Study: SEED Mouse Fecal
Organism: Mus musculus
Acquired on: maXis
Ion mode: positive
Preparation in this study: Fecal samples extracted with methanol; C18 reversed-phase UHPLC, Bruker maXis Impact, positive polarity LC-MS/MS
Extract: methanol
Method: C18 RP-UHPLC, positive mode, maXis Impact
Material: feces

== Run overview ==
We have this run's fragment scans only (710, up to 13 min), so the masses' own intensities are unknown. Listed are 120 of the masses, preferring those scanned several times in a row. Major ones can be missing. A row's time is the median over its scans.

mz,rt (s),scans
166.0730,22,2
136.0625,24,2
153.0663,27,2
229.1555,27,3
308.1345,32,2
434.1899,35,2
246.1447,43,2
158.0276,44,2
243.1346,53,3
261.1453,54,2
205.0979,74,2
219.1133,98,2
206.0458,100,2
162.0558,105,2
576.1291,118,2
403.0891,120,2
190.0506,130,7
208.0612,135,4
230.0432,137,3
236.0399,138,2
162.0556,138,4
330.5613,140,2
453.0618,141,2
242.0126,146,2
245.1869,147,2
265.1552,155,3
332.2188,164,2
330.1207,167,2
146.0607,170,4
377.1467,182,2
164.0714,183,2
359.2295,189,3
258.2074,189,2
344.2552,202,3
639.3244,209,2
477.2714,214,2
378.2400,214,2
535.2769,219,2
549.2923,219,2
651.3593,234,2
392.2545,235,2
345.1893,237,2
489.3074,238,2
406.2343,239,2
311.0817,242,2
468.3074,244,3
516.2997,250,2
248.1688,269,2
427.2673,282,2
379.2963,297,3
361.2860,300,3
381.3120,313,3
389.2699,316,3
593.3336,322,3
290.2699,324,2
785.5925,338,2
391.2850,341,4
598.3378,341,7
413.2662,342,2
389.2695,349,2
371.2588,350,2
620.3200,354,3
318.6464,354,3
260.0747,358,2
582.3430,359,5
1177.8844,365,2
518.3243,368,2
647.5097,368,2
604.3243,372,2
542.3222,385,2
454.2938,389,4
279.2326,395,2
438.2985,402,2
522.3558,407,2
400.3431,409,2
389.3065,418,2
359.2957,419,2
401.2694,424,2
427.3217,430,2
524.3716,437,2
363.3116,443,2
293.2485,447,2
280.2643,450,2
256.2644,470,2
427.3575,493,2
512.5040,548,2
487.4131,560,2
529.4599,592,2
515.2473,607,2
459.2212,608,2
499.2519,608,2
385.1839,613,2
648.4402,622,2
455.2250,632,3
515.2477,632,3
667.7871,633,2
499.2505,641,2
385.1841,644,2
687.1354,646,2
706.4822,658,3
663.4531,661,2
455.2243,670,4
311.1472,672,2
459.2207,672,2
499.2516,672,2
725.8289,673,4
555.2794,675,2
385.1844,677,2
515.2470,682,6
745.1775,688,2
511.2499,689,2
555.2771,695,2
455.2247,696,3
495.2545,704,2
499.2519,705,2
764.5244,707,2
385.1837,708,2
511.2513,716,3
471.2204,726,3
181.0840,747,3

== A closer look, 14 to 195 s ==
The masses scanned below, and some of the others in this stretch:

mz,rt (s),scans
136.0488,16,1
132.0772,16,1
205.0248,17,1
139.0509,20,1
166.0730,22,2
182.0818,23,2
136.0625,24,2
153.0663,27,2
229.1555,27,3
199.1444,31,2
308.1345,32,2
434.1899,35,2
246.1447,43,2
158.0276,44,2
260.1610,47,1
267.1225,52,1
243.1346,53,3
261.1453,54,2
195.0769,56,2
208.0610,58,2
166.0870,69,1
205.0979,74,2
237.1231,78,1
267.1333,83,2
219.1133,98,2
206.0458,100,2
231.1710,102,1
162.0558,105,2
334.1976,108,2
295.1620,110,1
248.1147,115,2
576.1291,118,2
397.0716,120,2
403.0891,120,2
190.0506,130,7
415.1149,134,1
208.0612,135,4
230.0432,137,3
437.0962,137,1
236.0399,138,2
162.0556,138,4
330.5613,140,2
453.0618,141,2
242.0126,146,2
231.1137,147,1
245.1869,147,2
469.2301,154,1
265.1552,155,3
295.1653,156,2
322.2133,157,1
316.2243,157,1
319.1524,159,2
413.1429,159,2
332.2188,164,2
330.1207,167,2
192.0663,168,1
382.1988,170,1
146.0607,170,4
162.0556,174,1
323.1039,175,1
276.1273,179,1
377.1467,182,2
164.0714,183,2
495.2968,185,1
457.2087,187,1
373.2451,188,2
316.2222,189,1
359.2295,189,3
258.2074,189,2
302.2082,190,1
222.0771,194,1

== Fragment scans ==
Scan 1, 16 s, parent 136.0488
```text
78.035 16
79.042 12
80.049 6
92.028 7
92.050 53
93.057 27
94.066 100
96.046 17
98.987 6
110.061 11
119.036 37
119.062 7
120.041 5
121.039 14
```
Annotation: Not annotated.

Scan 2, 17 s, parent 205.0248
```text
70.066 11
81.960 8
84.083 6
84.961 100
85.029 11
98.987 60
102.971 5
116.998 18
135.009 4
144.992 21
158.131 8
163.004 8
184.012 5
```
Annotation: Probably not a sample metabolite as such: calcium adduct ion, CaC3H9N4O4+. (p = 0.63)

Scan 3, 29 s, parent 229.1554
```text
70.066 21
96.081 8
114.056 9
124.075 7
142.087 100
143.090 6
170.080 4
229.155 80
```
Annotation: Tentatively Tmap, CC(C(=O)N1CCCC1C(=O)[O-])[N+](C)(C)C (C11H21N2O3, [M]+). (p = 0.66).
Annotated peaks: 229.155: precursor; 142.087: C7H12NO2+; 114.056: C5H8NO2+; 96.081: C6H10N+; 70.066: C4H8N+
Ranked candidates: Tmap, CC(C(=O)N1CCCC1C(=O)[O-])[N+](C)(C)C as [M]+: 0.66; C[N+](C)(C)CCC(=O)N1CCCC1C(=O)O as [M]+ (in silico): 0.03; something else: 0.31

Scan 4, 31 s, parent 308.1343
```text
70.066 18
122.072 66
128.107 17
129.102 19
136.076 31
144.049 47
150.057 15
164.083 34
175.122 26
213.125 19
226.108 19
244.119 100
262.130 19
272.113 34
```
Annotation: Neutral losses: 2 H2O to 272.113, CH2O2 to 262.130, CH2O2 + H2O to 244.119. Small ions: 70.066 C4H8N+. Possible markers: 70.066 (proline immonium).

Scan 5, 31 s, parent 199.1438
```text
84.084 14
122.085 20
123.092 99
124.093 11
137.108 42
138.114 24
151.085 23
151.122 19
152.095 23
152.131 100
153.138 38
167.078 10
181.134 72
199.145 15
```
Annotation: Ion C10H19N2O2+, likely [M+H]+ of C10H18N2O2; structure open. (p = 0.80). Likely class: Azoles.
Annotated peaks: 199.145: precursor; 181.134: C10H17N2O+; 152.095: C8H12N2O+•; 137.108: C8H13N2+; 123.092: C7H11N2+; 122.085: C7H10N2+•

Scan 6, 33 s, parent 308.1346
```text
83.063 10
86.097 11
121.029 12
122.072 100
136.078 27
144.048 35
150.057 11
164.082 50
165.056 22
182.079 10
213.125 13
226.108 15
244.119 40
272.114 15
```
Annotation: Ion formula probably C12H22NO8+. The call may need more than this one scan. (p = 0.73).
Annotated peaks: 272.114: C12H18NO6+; 244.119: C11H18NO5+; 226.108: C11H16NO4+; 165.056: C9H9O3+; 122.072: C8H10O+•; 121.029: C7H5O2+

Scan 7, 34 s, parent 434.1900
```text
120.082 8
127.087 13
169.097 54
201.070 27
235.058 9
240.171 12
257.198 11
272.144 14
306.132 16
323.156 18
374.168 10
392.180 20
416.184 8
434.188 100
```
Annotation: Ion C17H32N5O4S2+, likely [M+H]+ of C17H31N5O4S2; structure open. A better scan would help confirm this. (p = 0.77).
Annotated peaks: 434.188: precursor; 392.180: C15H30N5O3S2+; 374.168: C15H28N5O2S2+; 323.156: C15H23N4O2S+; 306.132: C12H24N3O2S2+; 272.144: C12H22N3O2S+; 257.198: C12H25N4O2+; 240.171: C12H22N3O2+; 169.097: C8H13N2O2+; 127.087: C6H11N2O+; 120.082: C8H10N+

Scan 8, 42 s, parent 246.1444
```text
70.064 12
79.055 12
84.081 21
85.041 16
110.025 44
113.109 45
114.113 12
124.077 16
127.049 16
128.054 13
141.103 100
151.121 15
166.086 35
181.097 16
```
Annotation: Tentatively Asn-Leu, CC(C)CC(NC(=O)C(N)CC(N)=O)C(=O)O or a related isomer (C10H19N3O4, [M+H]+). (p = 0.58).
Annotated peaks: 181.097: C9H13N2O2+; 141.103: C7H13N2O+; 124.077: C7H10NO+; 113.109: C6H13N2+; 110.025: C5H4NO2+; 85.041: C3H5N2O+; 84.081: C5H10N+; 79.055: C6H7+

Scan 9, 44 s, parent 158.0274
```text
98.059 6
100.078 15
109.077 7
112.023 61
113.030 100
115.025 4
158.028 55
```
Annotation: [M+H]+ of C6H7NO2S, probably Cc1ncsc1CC(=O)O. (p = 0.73).
Annotated peaks: 158.028: precursor; 112.023: C5H6NS+
Ranked candidates for C6H7NO2S [M+H]+: Cc1ncsc1CC(=O)O: 0.73; something else: 0.27

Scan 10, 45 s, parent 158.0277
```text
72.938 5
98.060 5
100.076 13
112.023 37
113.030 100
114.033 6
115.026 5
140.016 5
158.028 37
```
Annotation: [M+H]+ of C6H7NO2S, probably Cc1ncsc1CC(=O)O. (p = 0.73).
Annotated peaks: 158.028: precursor; 112.023: C5H6NS+; 98.060: C5H8NO+
Ranked candidates for C6H7NO2S [M+H]+: Cc1ncsc1CC(=O)O: 0.73; something else: 0.27

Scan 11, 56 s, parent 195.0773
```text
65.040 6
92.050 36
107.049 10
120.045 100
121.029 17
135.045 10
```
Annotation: [M+H]+ of C9H10N2O3, probably 4-Aminohippuric acid, Nc1ccc(C(=O)NCC(=O)O)cc1. (p = 0.82). Likely class: Benzene and substituted derivatives.
Annotated peaks: 135.045: C8H7O2+; 121.029: C7H5O2+; 120.045: C7H6NO+ (piece *C(=O)c1ccc(N)cc1); 107.049: C7H7O+; 92.050: C6H6N+ (piece *c1ccc(N)cc1)
Ranked candidates for C9H10N2O3 [M+H]+: 4-Aminohippuric acid, Nc1ccc(C(=O)NCC(=O)O)cc1: 0.82; something else: 0.18

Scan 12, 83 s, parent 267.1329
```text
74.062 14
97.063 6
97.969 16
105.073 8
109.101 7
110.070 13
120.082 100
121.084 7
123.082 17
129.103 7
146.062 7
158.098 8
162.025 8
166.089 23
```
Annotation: Tentatively H-Thr-Phe-OH, CC(O)C(N)C(=O)NC(Cc1ccccc1)C(=O)O or a related isomer (C13H18N2O4, [M+H]+). (p = 0.51). Likely class: Carboxylic acids and derivatives. A better scan would help confirm this.
Annotated peaks: 158.098: C11H12N+; 146.062: C9H8NO+; 129.103: C6H13N2O+; 120.082: C8H10N+; 109.101: C8H13+
Ranked candidates for C13H18N2O4 [M+H]+: H-Thr-Phe-OH, CC(O)C(N)C(=O)NC(Cc1ccccc1)C(=O)O: 0.20; something else: 0.80

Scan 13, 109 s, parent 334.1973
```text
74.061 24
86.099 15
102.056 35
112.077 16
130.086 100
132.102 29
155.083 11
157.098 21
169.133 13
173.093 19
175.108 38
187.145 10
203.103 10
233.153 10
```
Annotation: Small ions: 112.077 C6H10NO+, 102.056 C4H8NO2+, 74.061 C3H8NO+.

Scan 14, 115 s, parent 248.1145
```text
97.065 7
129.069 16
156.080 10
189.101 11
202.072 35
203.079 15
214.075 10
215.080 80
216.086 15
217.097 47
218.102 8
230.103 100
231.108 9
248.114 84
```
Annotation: Ion C11H14N5O2+, likely [M+H]+ of C11H13N5O2; structure open. (p = 0.84).
Annotated peaks: 248.114: precursor; 217.097: C10H11N5O+•; 215.080: C10H9N5O+•; 202.072: C9H8N5O+; 189.101: C9H11N5+•; 97.065: C6H9O+
Ranked candidates for C11H13N5O2 [M+H]+: CC(CO)c1cn2c3nc[nH]c3c(=O)n(C)c2n1 (in silico): 0.14; something else: 0.86

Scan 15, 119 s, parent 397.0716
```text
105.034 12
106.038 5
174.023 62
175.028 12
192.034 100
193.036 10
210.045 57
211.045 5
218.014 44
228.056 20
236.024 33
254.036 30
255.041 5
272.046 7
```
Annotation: Candidate ion formulas, none certain: C16H17N2O8S+, score 0.38.

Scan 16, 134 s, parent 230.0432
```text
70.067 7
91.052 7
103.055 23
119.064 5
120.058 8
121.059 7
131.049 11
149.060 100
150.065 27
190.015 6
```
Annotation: Small ions: 103.055 C8H7+. Candidate ion formulas, none certain: C5H13NO7P+, score 0.13; C10H9NNaO4+, score 0.09.

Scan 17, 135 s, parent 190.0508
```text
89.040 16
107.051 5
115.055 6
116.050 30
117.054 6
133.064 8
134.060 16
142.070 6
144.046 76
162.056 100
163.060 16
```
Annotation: Tentatively Kynurenic acid, O=C(O)c1cc(=O)c2ccccc2[nH]1 (C10H7NO3, [M+H]+). (p = 0.69). Likely class: Quinolines and derivatives.
Annotated peaks: 162.056: C9H8NO2+; 144.046: C9H6NO+; 116.050: C8H6N+; 115.055: C9H7+; 89.040: C7H5+
Ranked candidates for C10H7NO3 [M+H]+: Kynurenic acid, O=C(O)c1cc(=O)c2ccccc2[nH]1: 0.69; 8-hydroxy-2-quinolinecarboxylic acid, O=C(O)c1ccc2cccc(O)c2n1: 0.05; something else: 0.26

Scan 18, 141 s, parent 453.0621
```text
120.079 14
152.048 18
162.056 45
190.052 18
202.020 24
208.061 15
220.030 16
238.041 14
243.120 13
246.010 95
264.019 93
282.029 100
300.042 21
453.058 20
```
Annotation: Candidate ion formulas, none certain: C18H17N2O10S+, score 0.16.

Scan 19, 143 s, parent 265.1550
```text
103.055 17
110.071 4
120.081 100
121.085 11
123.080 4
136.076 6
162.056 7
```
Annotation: Tentatively Phenylalanylvaline, CC(C)C(NC(=O)C(N)Cc1ccccc1)C(=O)O or a related isomer (C14H20N2O3, [M+H]+). (p = 0.64). Likely class: Carboxylic acids and derivatives.
Annotated peaks: 162.056: C9H8NO2+; 136.076: C8H10NO+; 120.081: C8H10N+; 103.055: C8H7+

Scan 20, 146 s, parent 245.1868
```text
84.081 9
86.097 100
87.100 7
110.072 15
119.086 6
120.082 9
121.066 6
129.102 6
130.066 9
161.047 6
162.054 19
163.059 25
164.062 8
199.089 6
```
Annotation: Ion C12H25N2O3+, likely [M+H]+ of C12H24N2O3; structure open. (p = 0.81). Likely class: Carboxylic acids and derivatives.
Annotated peaks: 130.066: C9H8N+; 121.066: C8H9O+; 120.082: C8H10N+; 119.086: C9H11+; 86.097: C5H12N+; 84.081: C5H10N+

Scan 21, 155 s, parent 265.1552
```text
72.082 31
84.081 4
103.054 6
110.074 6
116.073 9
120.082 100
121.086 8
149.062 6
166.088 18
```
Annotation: Ion C14H21N2O3+, likely [M+H]+ of C14H20N2O3; structure open. (p = 0.97). Likely class: Carboxylic acids and derivatives.
Annotated peaks: 120.082: C8H10N+; 103.054: C8H7+; 84.081: C5H10N+; 72.082: C4H10N+
Ranked candidates for C14H20N2O3 [M+H]+: Valylphenylalanine, CC(C)C(N)C(=O)NC(Cc1ccccc1)C(=O)O: 0.10; something else: 0.90

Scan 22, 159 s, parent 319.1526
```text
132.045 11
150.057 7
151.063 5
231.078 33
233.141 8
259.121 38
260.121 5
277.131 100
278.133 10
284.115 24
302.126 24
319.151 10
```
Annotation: Ion formula probably C14H19N6O3+. A better scan would help confirm this. (p = 0.75).
Annotated peaks: 319.151: precursor; 302.126: C14H16N5O3+; 284.115: C14H14N5O2+; 277.131: C13H17N4O3+; 259.121: C13H15N4O2+; 233.141: C12H17N4O+; 231.078: C12H11N2O3+; 151.063: C6H7N4O+; 150.057: C8H8NO2+; 132.045: C8H6NO+

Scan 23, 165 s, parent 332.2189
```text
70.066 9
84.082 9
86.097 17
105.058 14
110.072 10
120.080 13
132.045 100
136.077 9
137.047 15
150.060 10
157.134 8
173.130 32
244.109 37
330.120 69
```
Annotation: Ion formula probably C15H30N3O5+. (p = 0.65).
Annotated peaks: 173.130: C8H17N2O2+; 157.134: C8H17N2O+; 137.047: C7H7NO2+•; 136.077: C8H10NO+; 132.045: C8H6NO+; 110.072: C5H8N3+; 105.058: C7H7N+•; 86.097: C5H12N+; 70.066: C4H8N+

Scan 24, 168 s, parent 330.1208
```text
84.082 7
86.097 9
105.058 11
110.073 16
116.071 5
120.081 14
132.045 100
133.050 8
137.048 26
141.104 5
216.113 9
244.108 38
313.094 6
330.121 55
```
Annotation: Ion C15H16N5O4+, likely [M+H]+ of C15H15N5O4; structure open. A better scan would help confirm this. (p = 0.70).
Annotated peaks: 330.121: precursor; 313.094: C15H13N4O4+; 216.113: C12H14N3O+; 137.048: C7H7NO2+•; 132.045: C8H6NO+; 120.081: C8H10N+; 116.071: C5H10NO2+; 110.073: C5H8N3+; 105.058: C7H7N+•; 84.082: C5H10N+

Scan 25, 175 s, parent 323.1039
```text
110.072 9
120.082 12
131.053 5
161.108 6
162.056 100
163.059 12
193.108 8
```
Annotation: Ion formula C18H15N2O4+; adduct and structure open. A better scan would help confirm this. (p = 0.92).
Annotated peaks: 162.056: C9H8NO2+; 120.082: C8H10N+

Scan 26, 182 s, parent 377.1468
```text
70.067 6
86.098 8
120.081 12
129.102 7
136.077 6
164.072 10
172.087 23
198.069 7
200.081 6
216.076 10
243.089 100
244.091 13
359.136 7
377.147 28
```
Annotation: [M+H]+ of C17H20N4O6, probably Riboflavin, Cc1cc2nc3c(=O)[nH]c(=O)nc-3n(CC(O)C(O)C(O)CO)c2cc1C. (p = 0.88). Likely class: Pteridines and derivatives.
Annotated peaks: 377.147: precursor; 359.136: C17H19N4O5+; 172.087: C10H10N3+; 164.072: C9H10NO2+; 136.077: C8H10NO+; 120.081: C8H10N+; 86.098: C5H12N+
Ranked candidates for C17H20N4O6 [M+H]+: Riboflavin, Cc1cc2nc3c(=O)[nH]c(=O)nc-3n(CC(O)C(O)C(O)CO)c2cc1C: 0.88; something else: 0.12

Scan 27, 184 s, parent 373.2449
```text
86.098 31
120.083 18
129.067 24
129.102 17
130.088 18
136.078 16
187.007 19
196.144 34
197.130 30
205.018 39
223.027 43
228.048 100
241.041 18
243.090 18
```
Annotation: Ion formula probably C17H33N4O5+. Some main peaks are unassigned, so the spectrum may be mixed.

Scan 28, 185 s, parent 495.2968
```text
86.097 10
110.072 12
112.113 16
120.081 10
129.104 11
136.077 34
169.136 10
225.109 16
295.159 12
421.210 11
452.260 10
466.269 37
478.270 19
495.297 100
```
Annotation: Ion formula probably C28H39N4O4+. (p = 0.55).
Annotated peaks: 495.297: precursor; 478.270: C28H36N3O4+; 466.269: C27H36N3O4+; 136.077: C8H10NO+; 129.104: C6H13N2O+; 120.081: C8H10N+; 112.113: C7H14N+; 110.072: C5H8N3+; 86.097: C5H12N+
Ranked candidates for C28H38N4O4 [M+H]+: O=C1CC2NCCCNCCCCN(CCCN1)C(=O)CCc1ccc(O)c(c1)Oc1ccc2cc1 (in silico): 0.15; something else: 0.85

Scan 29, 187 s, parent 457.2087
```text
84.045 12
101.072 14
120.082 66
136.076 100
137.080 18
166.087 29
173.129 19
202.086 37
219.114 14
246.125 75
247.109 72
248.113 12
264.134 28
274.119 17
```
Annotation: Likely Gln-Tyr-Phe, NC(=O)CCC(N)C(=O)NC(Cc1ccc(O)cc1)C(=O)NC(Cc1ccccc1)C(=O)O or a close isomer (C23H28N4O6, [M+H]+). (p = 0.77).
Annotated peaks: 274.119: C14H16N3O3+; 264.134: C13H18N3O3+; 247.109: C13H15N2O3+; 246.125: C13H16N3O2+; 219.114: C12H15N2O2+; 202.086: C12H12NO2+; 173.129: C8H17N2O2+; 166.087: C9H12NO2+; 136.076: C8H10NO+; 120.082: C8H10N+; 101.072: C4H9N2O+; 84.045: C4H6NO+

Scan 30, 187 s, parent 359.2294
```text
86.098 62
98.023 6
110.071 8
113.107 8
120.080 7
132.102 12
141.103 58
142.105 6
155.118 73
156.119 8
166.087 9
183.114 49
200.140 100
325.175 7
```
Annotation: Ion C16H31N4O5+, likely [M+H]+ of C16H30N4O5; structure open. (p = 0.98). Likely class: Polypeptides.
Annotated peaks: 200.140: C9H18N3O2+; 183.114: C9H15N2O2+; 166.087: C9H12NO2+; 155.118: C8H15N2O+; 141.103: C7H13N2O+; 132.102: C6H14NO2+; 120.080: C8H10N+; 113.107: C6H13N2+; 98.023: C4H4NO2+; 86.098: C5H12N+

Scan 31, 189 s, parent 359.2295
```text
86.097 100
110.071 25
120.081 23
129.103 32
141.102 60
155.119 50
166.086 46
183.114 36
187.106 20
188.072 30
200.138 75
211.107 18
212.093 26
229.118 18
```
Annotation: Tentatively Asn-Ile-Leu, CCC(C)C(NC(=O)C(N)CC(N)=O)C(=O)NC(CC(C)C)C(=O)O or a related isomer (C16H30N4O5, [M+H]+). (p = 0.52).
Annotated peaks: 212.093: C10H14NO4+; 188.072: C11H10NO2+; 183.114: C9H15N2O2+; 166.086: C9H12NO2+; 155.119: C8H15N2O+; 141.102: C7H13N2O+; 129.103: C6H13N2O+; 120.081: C8H10N+; 110.071: C5H8N3+; 86.097: C5H12N+

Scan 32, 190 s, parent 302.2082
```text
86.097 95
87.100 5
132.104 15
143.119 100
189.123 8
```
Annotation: Ion C14H28N3O4+, likely [M+H]+ of C14H27N3O4; structure open. A better scan would help confirm this. (p = 0.92).
Annotated peaks: 143.119: C7H15N2O+; 86.097: C5H12N+

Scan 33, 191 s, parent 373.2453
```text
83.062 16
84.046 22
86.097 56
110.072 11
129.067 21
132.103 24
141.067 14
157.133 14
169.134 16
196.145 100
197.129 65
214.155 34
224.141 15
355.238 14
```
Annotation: Ion C17H33N4O5+, likely [M+H]+ of C17H32N4O5; structure open. (p = 0.98).
Annotated peaks: 355.238: C17H31N4O4+; 224.141: C11H18N3O2+; 197.129: C10H17N2O2+; 196.145: C10H18N3O+; 169.134: C9H17N2O+; 141.067: C6H9N2O2+; 132.103: C6H14NO2+; 129.067: C5H9N2O2+; 110.072: C5H8N3+; 86.097: C5H12N+; 84.046: C4H6NO+; 83.062: C4H7N2+
Ranked candidates for C17H32N4O5 [M+H]+: Gln-Ile-Leu, CCC(C)C(NC(=O)C(N)CCC(N)=O)C(=O)NC(CC(C)C)C(=O)O: 0.13; Gln-Leu-Leu, CC(C)CC(NC(=O)C(CC(C)C)NC(=O)C(N)CCC(N)=O)C(=O)O: 0.12; Gln-Leu-Ile, CCC(C)C(NC(=O)C(CC(C)C)NC(=O)C(N)CCC(N)=O)C(=O)O: 0.08; Gln-Ile-Ile, CCC(C)C(NC(=O)C(NC(=O)C(N)CCC(N)=O)C(C)CC)C(=O)O: 0.06; something else: 0.61

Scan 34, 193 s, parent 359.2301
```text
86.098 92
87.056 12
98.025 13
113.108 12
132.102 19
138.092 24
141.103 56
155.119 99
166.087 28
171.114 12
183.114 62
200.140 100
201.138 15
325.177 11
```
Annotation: Ion C16H31N4O5+, likely [M+H]+ of C16H30N4O5; structure open. (p = 0.99). Likely class: Polypeptides.
Annotated peaks: 200.140: C9H18N3O2+; 183.114: C9H15N2O2+; 171.114: C8H15N2O2+; 166.087: C9H12NO2+; 155.119: C8H15N2O+; 141.103: C7H13N2O+; 138.092: C8H12NO+; 132.102: C6H14NO2+; 113.108: C6H13N2+; 98.025: C4H4NO2+; 87.056: C3H7N2O+; 86.098: C5H12N+

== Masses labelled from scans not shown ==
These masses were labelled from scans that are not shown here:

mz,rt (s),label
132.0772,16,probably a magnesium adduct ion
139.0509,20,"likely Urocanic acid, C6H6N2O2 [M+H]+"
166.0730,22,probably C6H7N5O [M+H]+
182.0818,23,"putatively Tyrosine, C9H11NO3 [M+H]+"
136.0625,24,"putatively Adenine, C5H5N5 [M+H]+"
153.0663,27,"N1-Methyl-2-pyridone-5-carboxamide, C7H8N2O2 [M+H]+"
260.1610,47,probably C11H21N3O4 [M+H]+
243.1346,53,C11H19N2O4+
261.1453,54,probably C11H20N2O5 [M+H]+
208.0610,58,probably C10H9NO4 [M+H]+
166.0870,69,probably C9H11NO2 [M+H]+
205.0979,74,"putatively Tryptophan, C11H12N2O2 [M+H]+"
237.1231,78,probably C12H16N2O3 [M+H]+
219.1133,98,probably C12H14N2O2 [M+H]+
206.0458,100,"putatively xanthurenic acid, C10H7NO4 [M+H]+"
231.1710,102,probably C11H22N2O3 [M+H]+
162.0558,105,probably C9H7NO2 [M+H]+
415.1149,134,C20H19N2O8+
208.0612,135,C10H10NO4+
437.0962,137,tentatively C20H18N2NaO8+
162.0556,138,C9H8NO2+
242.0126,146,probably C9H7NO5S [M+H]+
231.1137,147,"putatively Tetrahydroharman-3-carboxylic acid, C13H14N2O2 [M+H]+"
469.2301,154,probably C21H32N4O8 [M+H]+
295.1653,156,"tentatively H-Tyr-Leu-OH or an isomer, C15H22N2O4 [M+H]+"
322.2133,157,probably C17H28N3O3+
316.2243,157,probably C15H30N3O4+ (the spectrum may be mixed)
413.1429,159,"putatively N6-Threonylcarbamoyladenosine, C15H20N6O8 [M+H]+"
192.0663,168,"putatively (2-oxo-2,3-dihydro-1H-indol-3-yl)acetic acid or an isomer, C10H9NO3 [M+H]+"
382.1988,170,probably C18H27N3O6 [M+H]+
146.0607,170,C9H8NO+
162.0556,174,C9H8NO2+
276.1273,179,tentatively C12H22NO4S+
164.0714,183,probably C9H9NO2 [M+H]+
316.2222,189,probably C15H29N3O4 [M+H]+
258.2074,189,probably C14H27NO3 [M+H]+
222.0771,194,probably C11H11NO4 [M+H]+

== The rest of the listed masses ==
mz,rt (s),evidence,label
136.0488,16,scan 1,unknown
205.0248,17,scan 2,probably a calcium adduct ion
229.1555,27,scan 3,"tentatively Tmap, C11H21N2O3 [M]+"
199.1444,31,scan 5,probably C10H18N2O2 [M+H]+
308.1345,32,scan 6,tentatively C12H22NO8+
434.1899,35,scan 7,probably C17H31N5O4S2 [M+H]+
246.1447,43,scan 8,"tentatively Asn-Leu or an isomer, C10H19N3O4 [M+H]+"
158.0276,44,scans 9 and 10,"likely Cc1ncsc1CC(=O)O, C6H7NO2S [M+H]+"
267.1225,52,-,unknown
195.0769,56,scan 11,"likely 4-Aminohippuric acid, C9H10N2O3 [M+H]+"
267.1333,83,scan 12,"tentatively H-Thr-Phe-OH or an isomer, C13H18N2O4 [M+H]+"
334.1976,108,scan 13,unknown
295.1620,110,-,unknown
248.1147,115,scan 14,probably C11H13N5O2 [M+H]+
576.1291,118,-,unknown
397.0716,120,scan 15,unknown
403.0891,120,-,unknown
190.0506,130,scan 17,"tentatively Kynurenic acid, C10H7NO3 [M+H]+"
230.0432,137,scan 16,unknown
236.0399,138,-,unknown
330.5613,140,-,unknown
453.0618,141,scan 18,unknown
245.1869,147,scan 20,probably C12H24N2O3 [M+H]+
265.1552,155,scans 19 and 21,"tentatively Phenylalanylvaline or an isomer, C14H20N2O3 [M+H]+"
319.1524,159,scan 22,tentatively C14H19N6O3+
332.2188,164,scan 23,tentatively C15H30N3O5+
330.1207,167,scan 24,probably C15H15N5O4 [M+H]+
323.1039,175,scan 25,probably C18H15N2O4+
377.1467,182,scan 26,"likely Riboflavin, C17H20N4O6 [M+H]+"
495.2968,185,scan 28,tentatively C28H39N4O4+
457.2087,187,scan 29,"likely Gln-Tyr-Phe or an isomer, C23H28N4O6 [M+H]+"
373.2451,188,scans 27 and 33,probably C17H32N4O5 [M+H]+
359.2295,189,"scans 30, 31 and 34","tentatively Asn-Ile-Leu or an isomer, C16H30N4O5 [M+H]+"
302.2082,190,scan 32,probably C14H27N3O4 [M+H]+